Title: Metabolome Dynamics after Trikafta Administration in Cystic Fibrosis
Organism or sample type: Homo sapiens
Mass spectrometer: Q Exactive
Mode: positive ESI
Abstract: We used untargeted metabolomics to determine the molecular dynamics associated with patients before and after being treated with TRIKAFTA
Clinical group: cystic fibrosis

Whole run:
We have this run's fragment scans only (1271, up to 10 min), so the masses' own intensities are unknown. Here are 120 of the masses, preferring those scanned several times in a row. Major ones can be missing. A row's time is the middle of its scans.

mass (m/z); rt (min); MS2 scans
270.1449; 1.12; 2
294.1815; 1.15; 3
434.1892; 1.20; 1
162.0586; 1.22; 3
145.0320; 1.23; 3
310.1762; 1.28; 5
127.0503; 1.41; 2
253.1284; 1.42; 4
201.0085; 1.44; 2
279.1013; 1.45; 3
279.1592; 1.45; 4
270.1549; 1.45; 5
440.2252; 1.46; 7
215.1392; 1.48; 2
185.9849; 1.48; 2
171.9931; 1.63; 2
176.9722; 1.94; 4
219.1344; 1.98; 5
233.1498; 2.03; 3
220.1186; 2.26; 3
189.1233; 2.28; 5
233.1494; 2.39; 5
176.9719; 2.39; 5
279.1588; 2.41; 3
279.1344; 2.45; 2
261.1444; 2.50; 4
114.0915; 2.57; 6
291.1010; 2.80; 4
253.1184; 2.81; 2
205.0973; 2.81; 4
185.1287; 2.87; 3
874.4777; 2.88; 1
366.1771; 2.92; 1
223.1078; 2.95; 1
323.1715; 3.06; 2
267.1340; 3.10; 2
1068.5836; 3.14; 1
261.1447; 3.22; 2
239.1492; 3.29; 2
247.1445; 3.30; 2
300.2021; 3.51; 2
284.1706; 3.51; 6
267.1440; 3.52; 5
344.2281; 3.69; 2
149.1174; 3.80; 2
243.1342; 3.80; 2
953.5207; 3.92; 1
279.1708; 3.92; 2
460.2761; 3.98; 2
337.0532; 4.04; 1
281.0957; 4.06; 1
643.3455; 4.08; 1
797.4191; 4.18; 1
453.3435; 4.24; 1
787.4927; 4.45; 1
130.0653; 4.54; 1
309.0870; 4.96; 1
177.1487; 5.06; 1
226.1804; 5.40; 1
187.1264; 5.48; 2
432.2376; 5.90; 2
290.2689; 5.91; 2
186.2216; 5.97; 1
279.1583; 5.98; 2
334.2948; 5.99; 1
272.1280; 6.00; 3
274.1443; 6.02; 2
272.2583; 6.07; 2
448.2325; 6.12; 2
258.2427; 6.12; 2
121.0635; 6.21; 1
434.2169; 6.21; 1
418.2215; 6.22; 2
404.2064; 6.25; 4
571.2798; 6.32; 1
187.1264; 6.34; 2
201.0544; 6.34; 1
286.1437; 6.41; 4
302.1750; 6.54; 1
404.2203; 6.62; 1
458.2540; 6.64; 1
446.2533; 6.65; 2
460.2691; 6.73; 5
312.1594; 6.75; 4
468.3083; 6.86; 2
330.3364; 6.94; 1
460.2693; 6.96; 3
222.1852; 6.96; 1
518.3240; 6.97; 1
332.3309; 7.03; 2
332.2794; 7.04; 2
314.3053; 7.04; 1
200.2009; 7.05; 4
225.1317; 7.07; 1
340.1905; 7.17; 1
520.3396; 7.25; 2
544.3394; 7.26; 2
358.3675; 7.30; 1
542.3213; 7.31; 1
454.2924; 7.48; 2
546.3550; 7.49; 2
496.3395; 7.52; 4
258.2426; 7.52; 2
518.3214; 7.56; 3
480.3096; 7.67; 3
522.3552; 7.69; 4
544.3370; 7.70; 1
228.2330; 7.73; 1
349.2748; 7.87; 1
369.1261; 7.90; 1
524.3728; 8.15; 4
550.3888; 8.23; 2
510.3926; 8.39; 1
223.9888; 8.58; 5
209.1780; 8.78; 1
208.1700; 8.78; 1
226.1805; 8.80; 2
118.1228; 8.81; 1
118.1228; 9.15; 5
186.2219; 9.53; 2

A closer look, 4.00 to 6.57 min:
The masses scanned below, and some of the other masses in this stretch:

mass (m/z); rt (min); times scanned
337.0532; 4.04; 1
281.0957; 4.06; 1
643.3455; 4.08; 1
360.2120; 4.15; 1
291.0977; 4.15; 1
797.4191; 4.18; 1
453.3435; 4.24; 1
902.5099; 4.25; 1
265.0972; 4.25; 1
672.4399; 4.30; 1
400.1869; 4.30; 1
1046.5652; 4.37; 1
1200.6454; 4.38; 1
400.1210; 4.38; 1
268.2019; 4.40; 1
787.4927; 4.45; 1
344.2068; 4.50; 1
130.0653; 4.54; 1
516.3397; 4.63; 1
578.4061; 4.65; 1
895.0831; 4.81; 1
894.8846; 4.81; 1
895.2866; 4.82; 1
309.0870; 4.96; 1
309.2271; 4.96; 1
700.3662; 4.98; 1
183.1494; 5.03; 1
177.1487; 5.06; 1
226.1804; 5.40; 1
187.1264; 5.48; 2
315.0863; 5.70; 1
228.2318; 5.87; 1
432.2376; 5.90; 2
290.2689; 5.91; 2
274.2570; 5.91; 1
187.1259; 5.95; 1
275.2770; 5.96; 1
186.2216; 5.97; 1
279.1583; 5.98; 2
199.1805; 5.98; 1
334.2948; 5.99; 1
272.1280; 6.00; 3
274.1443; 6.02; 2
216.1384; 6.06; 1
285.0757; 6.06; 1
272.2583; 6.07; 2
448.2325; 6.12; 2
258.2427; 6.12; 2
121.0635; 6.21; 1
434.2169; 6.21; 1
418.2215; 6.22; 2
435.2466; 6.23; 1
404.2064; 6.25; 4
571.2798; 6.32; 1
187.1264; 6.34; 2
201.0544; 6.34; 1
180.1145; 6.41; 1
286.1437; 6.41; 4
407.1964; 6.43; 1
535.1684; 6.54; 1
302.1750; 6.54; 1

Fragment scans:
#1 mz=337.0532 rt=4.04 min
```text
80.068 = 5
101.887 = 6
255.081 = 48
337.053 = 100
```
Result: Tentative composition C19H13O4S+. This scan alone may not settle the call. Estimated probability 0.81.
Possible structures for C19H12O4S [M+H]+ (probability): O=S1(=O)OC2(c3ccccc3Oc3ccccc32)c2ccccc21, p=24% | not listed, p=76%
Annotated peaks: 255.081 C19H11O+ loss of H2O3S | 337.053 precursor

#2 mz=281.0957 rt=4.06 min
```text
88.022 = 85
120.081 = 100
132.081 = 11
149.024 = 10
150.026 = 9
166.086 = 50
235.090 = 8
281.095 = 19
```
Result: [M+H]+ of C13H16N2O3S; probably 3-phenyl-2-(1,3-thiazolidine-4-carbonylamino)propanoic acid, O=C(O)C(Cc1ccccc1)NC(=O)C1CSCN1 or a near isomer. Estimated probability 0.70. Class: Carboxylic acids and derivatives.
Annotated peaks: 88.022 C3H6NS+ loss of C10H11NO3 | 120.081 C8H10N+ loss of C5H7NO3S | 132.081 C9H10N+ loss of C4H7NO3S | 149.024 C8H5O3+ loss of C5H12N2S | 166.086 C9H12NO2+ loss of C4H5NOS | 235.090 C12H15N2OS+ loss of CH2O2 | 281.095 precursor

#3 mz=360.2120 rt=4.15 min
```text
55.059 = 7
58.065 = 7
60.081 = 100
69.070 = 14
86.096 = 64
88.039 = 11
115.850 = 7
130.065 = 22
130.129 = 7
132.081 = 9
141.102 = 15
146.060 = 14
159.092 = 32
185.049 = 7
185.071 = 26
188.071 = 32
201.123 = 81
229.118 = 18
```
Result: Ion C16H30N3O6+, likely [M+H]+ of C16H29N3O6; structure open. This scan alone may not settle the call. Estimated probability 0.80.
Possible structures for C16H29N3O6 [M+H]+ (probability): Asp-Ile-Ile, CCC(C)C(NC(=O)C(NC(=O)C(N)CC(=O)O)C(C)CC)C(=O)O, p=8% | Asp-Leu-Ile, CCC(C)C(NC(=O)C(CC(C)C)NC(=O)C(N)CC(=O)O)C(=O)O, p=5% | Asp-Leu-Leu, CC(C)CC(NC(=O)C(CC(C)C)NC(=O)C(N)CC(=O)O)C(=O)O, p=5% | Asp-Ile-Leu, CCC(C)C(NC(=O)C(N)CC(=O)O)C(=O)NC(CC(C)C)C(=O)O, p=5% | not listed, p=77%
Annotated peaks: 58.065 C3H8N+ | 60.081 C3H10N+ | 69.070 C5H9+ | 86.096 C5H12N+ | 88.039 C3H6NO2+ | 130.065 C9H8N+ | 132.081 C9H10N+ | 141.102 C7H13N2O+ | 146.060 C9H8NO+ | 159.092 C10H11N2+ | 185.071 C11H9N2O+ | 188.071 C11H10NO2+ | 201.123 C9H17N2O3+ loss of C7H13NO3 | 229.118 C10H17N2O4+ loss of C6H13NO2

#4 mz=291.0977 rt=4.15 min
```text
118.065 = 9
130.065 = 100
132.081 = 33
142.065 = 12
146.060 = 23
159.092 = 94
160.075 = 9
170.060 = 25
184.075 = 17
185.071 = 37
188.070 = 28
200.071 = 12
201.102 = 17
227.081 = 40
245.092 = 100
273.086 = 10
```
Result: Tentatively Malonyltryptophan, O=C(O)CC(=O)NC(Cc1c[nH]c2ccccc12)C(=O)O (C14H14N2O5, [M+H]+). Estimated probability 0.68. Class: Carboxylic acids and derivatives.
Possible structures for C14H14N2O5 [M+H]+ (probability): Malonyltryptophan, O=C(O)CC(=O)NC(Cc1c[nH]c2ccccc12)C(=O)O, p=68% | not listed, p=32%
Annotated peaks: 118.065 C8H8N+ loss of C6H7NO5 | 130.065 C9H8N+ loss of C5H7NO5 | 132.081 C9H10N+ loss of C5H5NO5 | 142.065 C10H8N+ loss of C4H7NO5 | 146.060 C9H8NO+ loss of C5H7NO4 | 159.092 C10H11N2+ loss of C4H4O5 | 160.075 C10H10NO+ loss of C4H5NO4 | 170.060 C11H8NO+ loss of C3H7NO4 | 184.075 C12H10NO+ loss of C2H5NO4 | 185.071 C11H9N2O+ loss of C3H6O4 | 188.070 C11H10NO2+ loss of C3H5NO3 | 200.071 C12H10NO2+ loss of C2H5NO3 | 201.102 C12H13N2O+ loss of C2H2O4 | 227.081 C13H11N2O2+ loss of CH2O2 + H2O | 245.092 C13H13N2O3+ loss of CH2O2 | 273.086 C14H13N2O4+ loss of H2O

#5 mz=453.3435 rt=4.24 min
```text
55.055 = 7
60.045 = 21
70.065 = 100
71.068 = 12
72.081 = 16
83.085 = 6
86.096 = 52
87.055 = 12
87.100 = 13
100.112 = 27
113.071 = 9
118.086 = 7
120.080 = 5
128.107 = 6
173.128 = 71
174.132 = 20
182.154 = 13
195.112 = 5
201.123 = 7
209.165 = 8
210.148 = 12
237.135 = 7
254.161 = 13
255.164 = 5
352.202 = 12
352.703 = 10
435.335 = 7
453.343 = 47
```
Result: Tentatively O=C1CCCCC(=O)NCCCCCCNC(=O)CCCCC(=O)NCCCCCCN1 (C24H44N4O4, [M+H]+). Estimated probability 0.57. Class: Lactams. This scan alone may not settle the call.
Possible structures for C24H44N4O4 [M+H]+ (probability): O=C1CCCCC(=O)NCCCCCCNC(=O)CCCCC(=O)NCCCCCCN1, p=57% | O=C1CCCCCNC(=O)CCCCCNC(=O)CCCCCNC(=O)CCCCCN1, p=3% | not listed, p=40%
Annotated peaks: 55.055 C4H7+ | 60.045 C2H6NO+ | 70.065 C4H8N+ | 72.081 C4H10N+ | 83.085 C6H11+ | 86.096 C5H12N+ | 87.055 C3H7N2O+ | 100.112 C6H14N+ | 113.071 C5H9N2O+ | 118.086 C5H12NO2+ | 120.080 C8H10N+ | 128.107 C7H14NO+ | 173.128 C8H17N2O2+ | 182.154 C11H20NO+ | 195.112 C10H15N2O2+ | 201.123 C9H17N2O3+ | 209.165 C12H21N2O+ | 210.148 C12H20NO2+ | 237.135 C11H17N4O2+ | 453.343 precursor

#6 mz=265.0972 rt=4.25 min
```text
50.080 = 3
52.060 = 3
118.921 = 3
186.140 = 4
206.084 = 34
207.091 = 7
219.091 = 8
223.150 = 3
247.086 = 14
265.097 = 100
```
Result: Likely Perlolyrine, OCc1ccc(-c2nccc3c2[nH]c2ccccc23)o1 (C16H12N2O2, [M+H]+). Estimated probability 0.71.
Possible structures for C16H12N2O2 [M+H]+ (probability): Perlolyrine, OCc1ccc(-c2nccc3c2[nH]c2ccccc23)o1, p=71% | not listed, p=29%
Annotated peaks: 206.084 C14H10N2+• | 207.091 C14H11N2+ loss of C2H2O2 | 219.091 C15H11N2+ loss of CH2O2 | 247.086 C16H11N2O+ loss of H2O | 265.097 precursor

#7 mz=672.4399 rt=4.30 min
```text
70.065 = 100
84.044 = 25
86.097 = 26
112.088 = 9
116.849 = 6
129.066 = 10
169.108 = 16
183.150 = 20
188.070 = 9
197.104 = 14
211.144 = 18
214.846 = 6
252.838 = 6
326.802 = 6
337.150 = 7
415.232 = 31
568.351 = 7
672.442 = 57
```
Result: Tentative composition C30H58N9O8+. Estimated probability 0.66.
Annotated peaks: 70.065 C4H8N+ | 84.044 C4H6NO+ | 86.097 C5H12N+ | 112.088 C5H10N3+ | 129.066 C5H9N2O2+ | 169.108 C7H13N4O+ | 183.150 C10H19N2O+ | 188.070 C11H10NO2+ | 197.104 C8H13N4O2+ | 211.144 C11H19N2O2+ | 415.232 C21H35O8+ | 672.442 precursor

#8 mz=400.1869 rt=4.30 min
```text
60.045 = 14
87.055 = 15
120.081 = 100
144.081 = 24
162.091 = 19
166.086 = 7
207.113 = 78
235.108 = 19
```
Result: [M+H]+ of C21H25N3O5; probably Ser-Phe-Phe, NC(CO)C(=O)NC(Cc1ccccc1)C(=O)NC(Cc1ccccc1)C(=O)O or a near isomer. Estimated probability 0.78.
Annotated peaks: 60.045 C2H6NO+ | 87.055 C3H7N2O+ | 120.081 C8H10N+ | 144.081 C10H10N+ | 162.091 C10H12NO+ | 166.086 C9H12NO2+ | 207.113 C11H15N2O2+ loss of C10H11NO3 | 235.108 C12H15N2O3+ loss of C9H11NO2

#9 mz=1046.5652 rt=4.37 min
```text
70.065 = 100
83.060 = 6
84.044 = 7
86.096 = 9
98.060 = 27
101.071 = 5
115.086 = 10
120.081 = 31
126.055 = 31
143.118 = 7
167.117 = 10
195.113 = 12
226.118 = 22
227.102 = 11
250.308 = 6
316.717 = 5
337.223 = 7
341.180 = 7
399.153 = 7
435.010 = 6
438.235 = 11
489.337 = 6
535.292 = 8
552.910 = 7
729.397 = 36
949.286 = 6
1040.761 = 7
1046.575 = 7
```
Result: Tentative composition C44H88NO26+. Another ion of the same compound would help confirm this. Estimated probability 0.60.
Annotated peaks: 70.065 C4H8N+ | 84.044 C4H6NO+ | 86.096 C5H12N+ | 98.060 C5H8NO+ | 120.081 C8H10N+ | 126.055 C6H8NO2+ | 337.223 C16H33O7+ | 341.180 C14H29O9+ | 438.235 C19H36NO10+ | 489.337 C33H45O3+

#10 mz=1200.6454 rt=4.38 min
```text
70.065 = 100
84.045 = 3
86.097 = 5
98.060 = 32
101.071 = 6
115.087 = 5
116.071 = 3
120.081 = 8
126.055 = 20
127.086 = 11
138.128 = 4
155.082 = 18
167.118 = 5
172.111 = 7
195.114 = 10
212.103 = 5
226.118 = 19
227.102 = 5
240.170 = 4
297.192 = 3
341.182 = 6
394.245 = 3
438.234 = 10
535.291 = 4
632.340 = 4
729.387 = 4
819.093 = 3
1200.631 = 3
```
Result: Tentative composition C59H86N13O14+. Estimated probability 0.53.
Annotated peaks: 70.065 C4H8N+ | 86.097 C5H12N+ | 98.060 C5H8NO+ | 101.071 C4H9N2O+ | 115.087 C5H11N2O+ | 120.081 C8H10N+ | 126.055 C6H8NO2+ | 127.086 C6H11N2O+ | 138.128 C9H16N+ | 155.082 C7H11N2O2+ | 167.118 C9H15N2O+ | 172.111 C12H14N+ | 212.103 C9H14N3O3+ | 226.118 C10H16N3O3+ | 227.102 C10H15N2O4+ | 1200.631 precursor

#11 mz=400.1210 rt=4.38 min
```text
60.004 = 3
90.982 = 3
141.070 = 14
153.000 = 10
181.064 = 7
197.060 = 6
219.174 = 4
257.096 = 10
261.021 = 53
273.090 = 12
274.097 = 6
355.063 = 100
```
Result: Tentative composition C21H22NO5S+. Estimated probability 0.77.
Annotated peaks: 141.070 C11H9+ | 153.000 C7H5O2S+ | 181.064 C13H9O+ | 197.060 C13H9O2+ | 257.096 C19H13O+ | 261.021 C13H9O4S+ loss of C8H13NO | 273.090 C19H13O2+ | 355.063 C19H15O5S+ loss of C2H7N

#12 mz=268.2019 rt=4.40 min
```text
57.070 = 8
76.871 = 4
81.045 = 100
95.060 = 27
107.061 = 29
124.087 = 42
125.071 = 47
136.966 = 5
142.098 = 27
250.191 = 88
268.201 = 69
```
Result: Tentatively CCCCCCCC(=O)NC(CO)Cc1cnc[nH]1 (C14H25N3O2, [M+H]+). Estimated probability 0.64. Class: Fatty Acyls.
Possible structures for C14H25N3O2 [M+H]+ (probability): CCCCCCCC(=O)NC(CO)Cc1cnc[nH]1, p=64% | not listed, p=36%
Annotated peaks: 57.070 C4H9+ | 81.045 C4H5N2+ loss of C10H21NO2 | 95.060 C5H7N2+ loss of C9H19NO2 | 107.061 C6H7N2+ loss of C8H19NO2 | 124.087 C6H10N3+ loss of C8H16O2 | 125.071 C6H9N2O+ loss of C8H17NO | 142.098 C6H12N3O+ loss of C8H14O | 250.191 C14H24N3O+ loss of H2O | 268.201 precursor

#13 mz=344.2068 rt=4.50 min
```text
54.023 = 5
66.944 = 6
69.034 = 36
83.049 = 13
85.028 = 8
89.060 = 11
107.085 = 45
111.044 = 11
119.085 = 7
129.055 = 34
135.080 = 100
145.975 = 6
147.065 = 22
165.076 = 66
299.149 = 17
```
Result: Tentative composition C17H30NO6+. Estimated probability 0.64.
Annotated peaks: 69.034 C4H5O+ | 83.049 C5H7O+ | 85.028 C4H5O2+ | 89.060 C4H9O2+ | 107.085 C8H11+ | 111.044 C6H7O2+ | 119.085 C9H11+ | 129.055 C6H9O3+ | 135.080 C9H11O+ | 147.065 C6H11O4+ loss of C11H19NO2 | 165.076 C6H13O5+ loss of C11H17NO | 299.149 C15H23O6+ loss of C2H7N

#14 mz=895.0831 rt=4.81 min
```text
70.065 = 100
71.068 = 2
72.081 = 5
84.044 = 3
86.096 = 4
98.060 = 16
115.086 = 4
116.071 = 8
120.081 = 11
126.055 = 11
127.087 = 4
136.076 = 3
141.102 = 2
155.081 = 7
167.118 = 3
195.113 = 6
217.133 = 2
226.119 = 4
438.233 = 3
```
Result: Low-mass fragments fit 126.055 C6H8NO2+, 120.081 C8H10N+, 116.071 C5H10NO2+, 98.060 C5H8NO+, 72.081 C4H10N+, 70.065 C4H8N+.

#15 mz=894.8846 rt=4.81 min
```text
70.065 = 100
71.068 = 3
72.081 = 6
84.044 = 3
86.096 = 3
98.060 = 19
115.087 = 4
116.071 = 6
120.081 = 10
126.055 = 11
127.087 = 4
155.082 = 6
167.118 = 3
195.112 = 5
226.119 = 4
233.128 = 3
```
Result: Low-mass fragments fit 155.082 C7H11N2O2+, 120.081 C8H10N+, 116.071 C5H10NO2+, 98.060 C5H8NO+, 72.081 C4H10N+, 70.065 C4H8N+.

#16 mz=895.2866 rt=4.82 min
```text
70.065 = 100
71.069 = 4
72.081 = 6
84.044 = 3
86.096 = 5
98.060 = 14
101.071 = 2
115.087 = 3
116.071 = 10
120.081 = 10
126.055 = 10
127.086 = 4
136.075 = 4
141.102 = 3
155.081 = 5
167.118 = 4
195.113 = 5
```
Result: Low-mass fragments fit 120.081 C8H10N+, 116.071 C5H10NO2+, 98.060 C5H8NO+, 72.081 C4H10N+, 70.065 C4H8N+.

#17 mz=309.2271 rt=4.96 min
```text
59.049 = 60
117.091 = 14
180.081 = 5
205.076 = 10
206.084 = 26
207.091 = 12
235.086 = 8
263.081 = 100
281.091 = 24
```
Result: Tentative composition C15H33O6+. Some main peaks are unassigned, so the spectrum may be mixed.

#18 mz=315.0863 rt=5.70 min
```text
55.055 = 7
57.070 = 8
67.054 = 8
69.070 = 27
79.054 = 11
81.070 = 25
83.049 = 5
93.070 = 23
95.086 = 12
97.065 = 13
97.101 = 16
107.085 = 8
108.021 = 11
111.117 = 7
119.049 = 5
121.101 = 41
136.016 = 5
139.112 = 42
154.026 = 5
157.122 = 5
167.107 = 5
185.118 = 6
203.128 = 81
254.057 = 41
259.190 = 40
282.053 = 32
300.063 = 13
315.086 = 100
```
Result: Low-mass fragments fit 111.117 C8H15+, 107.085 C8H11+, 97.101 C7H13+, 97.065 C6H9O+, 95.086 C7H11+, 93.070 C7H9+, 81.070 C6H9+, 79.054 C6H7+, 69.070 C5H9+, 67.054 C5H7+, 57.070 C4H9+, 55.055 C4H7+.

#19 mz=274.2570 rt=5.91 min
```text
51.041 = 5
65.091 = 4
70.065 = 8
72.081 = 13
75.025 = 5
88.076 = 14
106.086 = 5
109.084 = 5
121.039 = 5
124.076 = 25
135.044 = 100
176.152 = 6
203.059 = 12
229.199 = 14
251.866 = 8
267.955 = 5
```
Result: Tentative composition C15H33N2O2+. The selected precursor is its M+1 isotope peak.

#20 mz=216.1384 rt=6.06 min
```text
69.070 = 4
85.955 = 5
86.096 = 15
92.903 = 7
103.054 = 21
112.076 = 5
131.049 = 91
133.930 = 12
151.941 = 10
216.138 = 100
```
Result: Tentatively N-Cinnamoylpiperidine, O=C(C=Cc1ccccc1)N1CCCCC1 (C14H17NO, [M+H]+). Estimated probability 0.52. Class: Cinnamic acids and derivatives.
Possible structures for C14H17NO [M+H]+ (probability): N-Cinnamoylpiperidine, O=C(C=Cc1ccccc1)N1CCCCC1, p=52% | C=CCCCNC(=O)C=Cc1ccccc1 (in silico), p=3% | not listed, p=45%
Annotated peaks: 69.070 C5H9+ loss of C9H9NO | 86.096 C5H12N+ loss of C9H6O | 103.054 C8H7+ loss of C6H11NO | 112.076 C6H10NO+ loss of C8H8 | 131.049 C9H7O+ loss of C5H11N | 216.138 precursor

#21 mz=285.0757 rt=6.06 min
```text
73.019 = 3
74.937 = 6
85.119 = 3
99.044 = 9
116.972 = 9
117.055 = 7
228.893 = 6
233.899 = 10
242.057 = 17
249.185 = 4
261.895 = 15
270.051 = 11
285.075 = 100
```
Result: Ion C16H13O5+, likely [M+H]+ of C16H12O5; structure open.

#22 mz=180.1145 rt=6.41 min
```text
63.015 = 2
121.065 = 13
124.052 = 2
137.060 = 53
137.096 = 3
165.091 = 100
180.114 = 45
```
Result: Ranked ion formulas (unconfirmed): C7H19NO2P+, score 0.50.

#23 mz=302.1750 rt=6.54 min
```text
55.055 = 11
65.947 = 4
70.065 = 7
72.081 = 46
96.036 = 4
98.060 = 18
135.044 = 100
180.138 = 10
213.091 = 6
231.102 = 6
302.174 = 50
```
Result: Tentatively Piperamide-C7:1, O=C(CCCCC=Cc1ccc2c(c1)OCO2)N1CCCC1 (C18H23NO3, [M+H]+). Estimated probability 0.62. Class: Benzodioxoles.
Possible structures for C18H23NO3 [M+H]+ (probability): Piperamide-C7:1, O=C(CCCCC=Cc1ccc2c(c1)OCO2)N1CCCC1, p=62% | not listed, p=38%
Annotated peaks: 55.055 C4H7+ | 70.065 C4H8N+ | 72.081 C4H10N+ | 98.060 C5H8NO+ | 135.044 C8H7O2+ loss of C10H17NO | 180.138 C11H18NO+ loss of C7H6O2 | 213.091 C14H13O2+ loss of C4H11NO | 231.102 C14H15O3+ loss of C4H9N | 302.174 precursor

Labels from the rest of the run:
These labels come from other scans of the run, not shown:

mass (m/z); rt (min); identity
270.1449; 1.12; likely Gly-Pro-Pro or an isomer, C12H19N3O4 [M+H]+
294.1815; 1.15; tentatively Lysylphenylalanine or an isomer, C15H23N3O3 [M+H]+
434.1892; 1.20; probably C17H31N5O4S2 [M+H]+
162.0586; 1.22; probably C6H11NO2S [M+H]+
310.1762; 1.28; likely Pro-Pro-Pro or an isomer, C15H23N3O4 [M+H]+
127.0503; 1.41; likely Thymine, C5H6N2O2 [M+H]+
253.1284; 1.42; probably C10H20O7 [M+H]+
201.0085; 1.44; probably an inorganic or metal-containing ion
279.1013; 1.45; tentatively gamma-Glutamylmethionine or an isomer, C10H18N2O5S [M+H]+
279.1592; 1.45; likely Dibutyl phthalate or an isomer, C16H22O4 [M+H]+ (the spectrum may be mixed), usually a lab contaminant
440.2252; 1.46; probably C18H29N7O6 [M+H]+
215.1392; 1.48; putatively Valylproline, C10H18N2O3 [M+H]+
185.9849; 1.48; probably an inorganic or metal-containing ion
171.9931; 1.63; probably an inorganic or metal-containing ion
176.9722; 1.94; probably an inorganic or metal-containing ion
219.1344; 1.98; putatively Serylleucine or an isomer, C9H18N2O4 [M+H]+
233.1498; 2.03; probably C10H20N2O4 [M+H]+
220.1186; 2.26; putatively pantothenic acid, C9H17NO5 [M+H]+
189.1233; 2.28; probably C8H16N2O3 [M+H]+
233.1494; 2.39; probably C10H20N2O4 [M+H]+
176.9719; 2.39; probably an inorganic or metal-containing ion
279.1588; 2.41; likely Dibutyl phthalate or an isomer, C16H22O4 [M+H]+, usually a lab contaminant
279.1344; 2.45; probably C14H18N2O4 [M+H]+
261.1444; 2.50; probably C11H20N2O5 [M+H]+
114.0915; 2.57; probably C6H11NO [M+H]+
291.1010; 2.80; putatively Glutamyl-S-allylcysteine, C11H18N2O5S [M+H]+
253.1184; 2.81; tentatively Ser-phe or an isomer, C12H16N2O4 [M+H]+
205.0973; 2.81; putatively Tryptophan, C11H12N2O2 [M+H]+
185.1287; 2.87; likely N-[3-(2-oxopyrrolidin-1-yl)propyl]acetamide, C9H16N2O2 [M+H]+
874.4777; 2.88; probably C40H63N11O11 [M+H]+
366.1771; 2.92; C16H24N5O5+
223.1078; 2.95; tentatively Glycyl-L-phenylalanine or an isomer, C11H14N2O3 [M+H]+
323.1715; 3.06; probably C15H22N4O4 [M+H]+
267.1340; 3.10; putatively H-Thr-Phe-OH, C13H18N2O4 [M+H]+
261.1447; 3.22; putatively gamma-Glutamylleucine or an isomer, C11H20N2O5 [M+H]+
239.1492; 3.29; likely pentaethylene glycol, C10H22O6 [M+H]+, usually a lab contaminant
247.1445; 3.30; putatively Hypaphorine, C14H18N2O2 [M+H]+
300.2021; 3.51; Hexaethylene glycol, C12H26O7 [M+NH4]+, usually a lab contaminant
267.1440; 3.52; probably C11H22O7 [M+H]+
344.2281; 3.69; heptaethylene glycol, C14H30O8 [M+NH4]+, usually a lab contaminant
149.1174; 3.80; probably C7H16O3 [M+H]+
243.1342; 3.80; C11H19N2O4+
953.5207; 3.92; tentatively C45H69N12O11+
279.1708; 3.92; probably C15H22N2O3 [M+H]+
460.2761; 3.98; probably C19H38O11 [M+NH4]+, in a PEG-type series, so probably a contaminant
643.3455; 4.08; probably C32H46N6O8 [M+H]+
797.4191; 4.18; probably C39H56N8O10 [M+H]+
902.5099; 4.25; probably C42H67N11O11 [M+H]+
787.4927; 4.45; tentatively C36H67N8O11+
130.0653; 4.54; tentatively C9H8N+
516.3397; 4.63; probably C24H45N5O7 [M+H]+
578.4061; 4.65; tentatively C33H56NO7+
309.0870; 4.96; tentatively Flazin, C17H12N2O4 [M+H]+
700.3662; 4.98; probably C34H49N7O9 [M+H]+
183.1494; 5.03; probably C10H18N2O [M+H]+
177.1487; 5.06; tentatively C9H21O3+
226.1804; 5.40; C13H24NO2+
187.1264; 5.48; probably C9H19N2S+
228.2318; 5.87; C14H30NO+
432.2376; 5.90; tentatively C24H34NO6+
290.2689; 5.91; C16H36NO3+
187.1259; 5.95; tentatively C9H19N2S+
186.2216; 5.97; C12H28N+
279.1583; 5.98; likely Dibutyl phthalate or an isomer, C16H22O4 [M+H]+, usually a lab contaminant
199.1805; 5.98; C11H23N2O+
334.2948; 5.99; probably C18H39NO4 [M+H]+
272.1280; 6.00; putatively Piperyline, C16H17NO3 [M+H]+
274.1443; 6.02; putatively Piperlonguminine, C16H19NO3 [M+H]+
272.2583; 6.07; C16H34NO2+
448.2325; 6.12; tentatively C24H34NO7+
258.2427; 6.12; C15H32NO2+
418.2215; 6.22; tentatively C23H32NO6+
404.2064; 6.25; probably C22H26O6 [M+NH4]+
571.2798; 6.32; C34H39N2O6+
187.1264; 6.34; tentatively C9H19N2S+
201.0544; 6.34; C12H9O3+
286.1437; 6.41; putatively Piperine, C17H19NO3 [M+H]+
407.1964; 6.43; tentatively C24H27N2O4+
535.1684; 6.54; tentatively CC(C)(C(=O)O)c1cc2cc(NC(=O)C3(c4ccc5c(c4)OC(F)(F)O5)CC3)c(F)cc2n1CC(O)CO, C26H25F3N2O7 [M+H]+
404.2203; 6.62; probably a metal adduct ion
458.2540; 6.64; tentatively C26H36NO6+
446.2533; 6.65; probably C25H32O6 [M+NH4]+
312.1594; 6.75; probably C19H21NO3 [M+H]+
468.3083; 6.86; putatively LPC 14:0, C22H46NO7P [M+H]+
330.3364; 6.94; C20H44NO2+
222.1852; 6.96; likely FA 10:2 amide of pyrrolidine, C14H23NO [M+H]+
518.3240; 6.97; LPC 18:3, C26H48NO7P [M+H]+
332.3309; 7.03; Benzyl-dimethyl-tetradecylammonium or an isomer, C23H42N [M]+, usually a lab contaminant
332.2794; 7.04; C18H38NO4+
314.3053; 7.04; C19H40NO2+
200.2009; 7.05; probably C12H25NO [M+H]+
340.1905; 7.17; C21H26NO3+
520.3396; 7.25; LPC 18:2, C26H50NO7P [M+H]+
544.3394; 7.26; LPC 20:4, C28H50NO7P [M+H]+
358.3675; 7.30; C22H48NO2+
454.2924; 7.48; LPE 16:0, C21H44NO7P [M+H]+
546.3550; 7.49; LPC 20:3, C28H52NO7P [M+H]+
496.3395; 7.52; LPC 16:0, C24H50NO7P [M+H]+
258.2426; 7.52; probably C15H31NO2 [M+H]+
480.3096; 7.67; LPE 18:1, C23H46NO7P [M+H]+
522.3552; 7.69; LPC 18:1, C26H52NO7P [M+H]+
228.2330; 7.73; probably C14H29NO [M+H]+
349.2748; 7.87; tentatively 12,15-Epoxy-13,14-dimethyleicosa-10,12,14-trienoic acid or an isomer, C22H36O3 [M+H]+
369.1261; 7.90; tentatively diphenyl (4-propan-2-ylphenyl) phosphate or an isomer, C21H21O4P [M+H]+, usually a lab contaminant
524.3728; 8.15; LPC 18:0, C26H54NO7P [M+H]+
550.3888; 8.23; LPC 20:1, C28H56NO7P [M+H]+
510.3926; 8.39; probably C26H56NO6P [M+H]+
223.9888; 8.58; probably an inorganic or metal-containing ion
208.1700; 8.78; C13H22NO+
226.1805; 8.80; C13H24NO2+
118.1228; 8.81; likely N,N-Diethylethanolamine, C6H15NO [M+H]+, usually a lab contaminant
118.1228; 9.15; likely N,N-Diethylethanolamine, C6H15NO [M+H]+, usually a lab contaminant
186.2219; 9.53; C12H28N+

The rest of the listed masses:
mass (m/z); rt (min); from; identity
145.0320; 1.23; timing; probably [M+H-NH3]+ of the molecule that gives 162.0586 (C6H11NO2S)
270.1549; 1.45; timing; probably [M+NH4]+ of the molecule that gives 253.1284 (C10H20O7)
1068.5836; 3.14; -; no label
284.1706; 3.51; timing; probably [M+NH4]+ of the molecule that gives 267.1440 (C11H22O7)
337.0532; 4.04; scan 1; tentatively C19H13O4S+
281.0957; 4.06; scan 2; likely 3-phenyl-2-(1,3-thiazolidine-4-carbonylamino)propanoic acid or an isomer, C13H16N2O3S [M+H]+
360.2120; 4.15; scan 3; probably C16H29N3O6 [M+H]+
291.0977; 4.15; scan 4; tentatively Malonyltryptophan, C14H14N2O5 [M+H]+
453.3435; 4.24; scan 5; tentatively O=C1CCCCC(=O)NCCCCCCNC(=O)CCCCC(=O)NCCCCCCN1, C24H44N4O4 [M+H]+, usually a lab contaminant
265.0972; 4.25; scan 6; likely Perlolyrine, C16H12N2O2 [M+H]+
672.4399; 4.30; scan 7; tentatively C30H58N9O8+
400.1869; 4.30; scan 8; likely Ser-Phe-Phe or an isomer, C21H25N3O5 [M+H]+
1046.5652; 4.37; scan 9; tentatively C44H88NO26+
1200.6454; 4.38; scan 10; tentatively C59H86N13O14+
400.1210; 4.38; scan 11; tentatively C21H22NO5S+
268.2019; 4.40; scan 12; tentatively CCCCCCCC(=O)NC(CO)Cc1cnc[nH]1, C14H25N3O2 [M+H]+
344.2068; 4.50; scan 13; tentatively C17H30NO6+
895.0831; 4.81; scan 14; no label
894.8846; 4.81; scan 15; no label
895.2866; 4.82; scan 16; no label
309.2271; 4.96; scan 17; tentatively C15H33O6+ (the spectrum may be mixed)
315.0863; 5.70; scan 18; no label
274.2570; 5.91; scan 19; perhaps an isotope peak of C15H33N2O2+
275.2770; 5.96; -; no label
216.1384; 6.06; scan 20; tentatively N-Cinnamoylpiperidine, C14H17NO [M+H]+
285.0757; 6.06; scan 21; probably C16H12O5 [M+H]+
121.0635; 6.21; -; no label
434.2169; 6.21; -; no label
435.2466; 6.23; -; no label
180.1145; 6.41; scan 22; no label
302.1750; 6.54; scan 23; tentatively Piperamide-C7:1, C18H23NO3 [M+H]+
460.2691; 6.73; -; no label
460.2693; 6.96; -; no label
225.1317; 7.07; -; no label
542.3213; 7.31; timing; probably [M+Na]+ of the molecule that gives 520.3396 (LPC 18:2)
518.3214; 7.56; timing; probably [M+Na]+ of the molecule that gives 496.3395 (LPC 16:0)
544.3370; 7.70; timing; probably [M+Na]+ of the molecule that gives 522.3552 (LPC 18:1)
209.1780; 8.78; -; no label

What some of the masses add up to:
- At 1.22 min, 2 masses probably come from one molecule, C6H11NO2S: 162.0586 [M+H]+ and 145.0320 [M+H-NH3]+.
- At 1.42 min, 2 masses probably come from one molecule, C10H20O7: 253.1284 [M+H]+ and 270.1549 [M+NH4]+.
- At 3.52 min, 2 masses probably come from one molecule, C11H22O7: 267.1440 [M+H]+ and 284.1706 [M+NH4]+.
- At 7.25 min, 2 masses probably come from one molecule, LPC 18:2 (C26H50NO7P): 520.3396 [M+H]+ and 542.3213 [M+Na]+.
- At 7.52 min, 2 masses probably come from one molecule, LPC 16:0 (C24H50NO7P): 496.3395 [M+H]+ and 518.3214 [M+Na]+.
- At 7.69 min, 2 masses probably come from one molecule, LPC 18:1 (C26H52NO7P): 522.3552 [M+H]+ and 544.3370 [M+Na]+.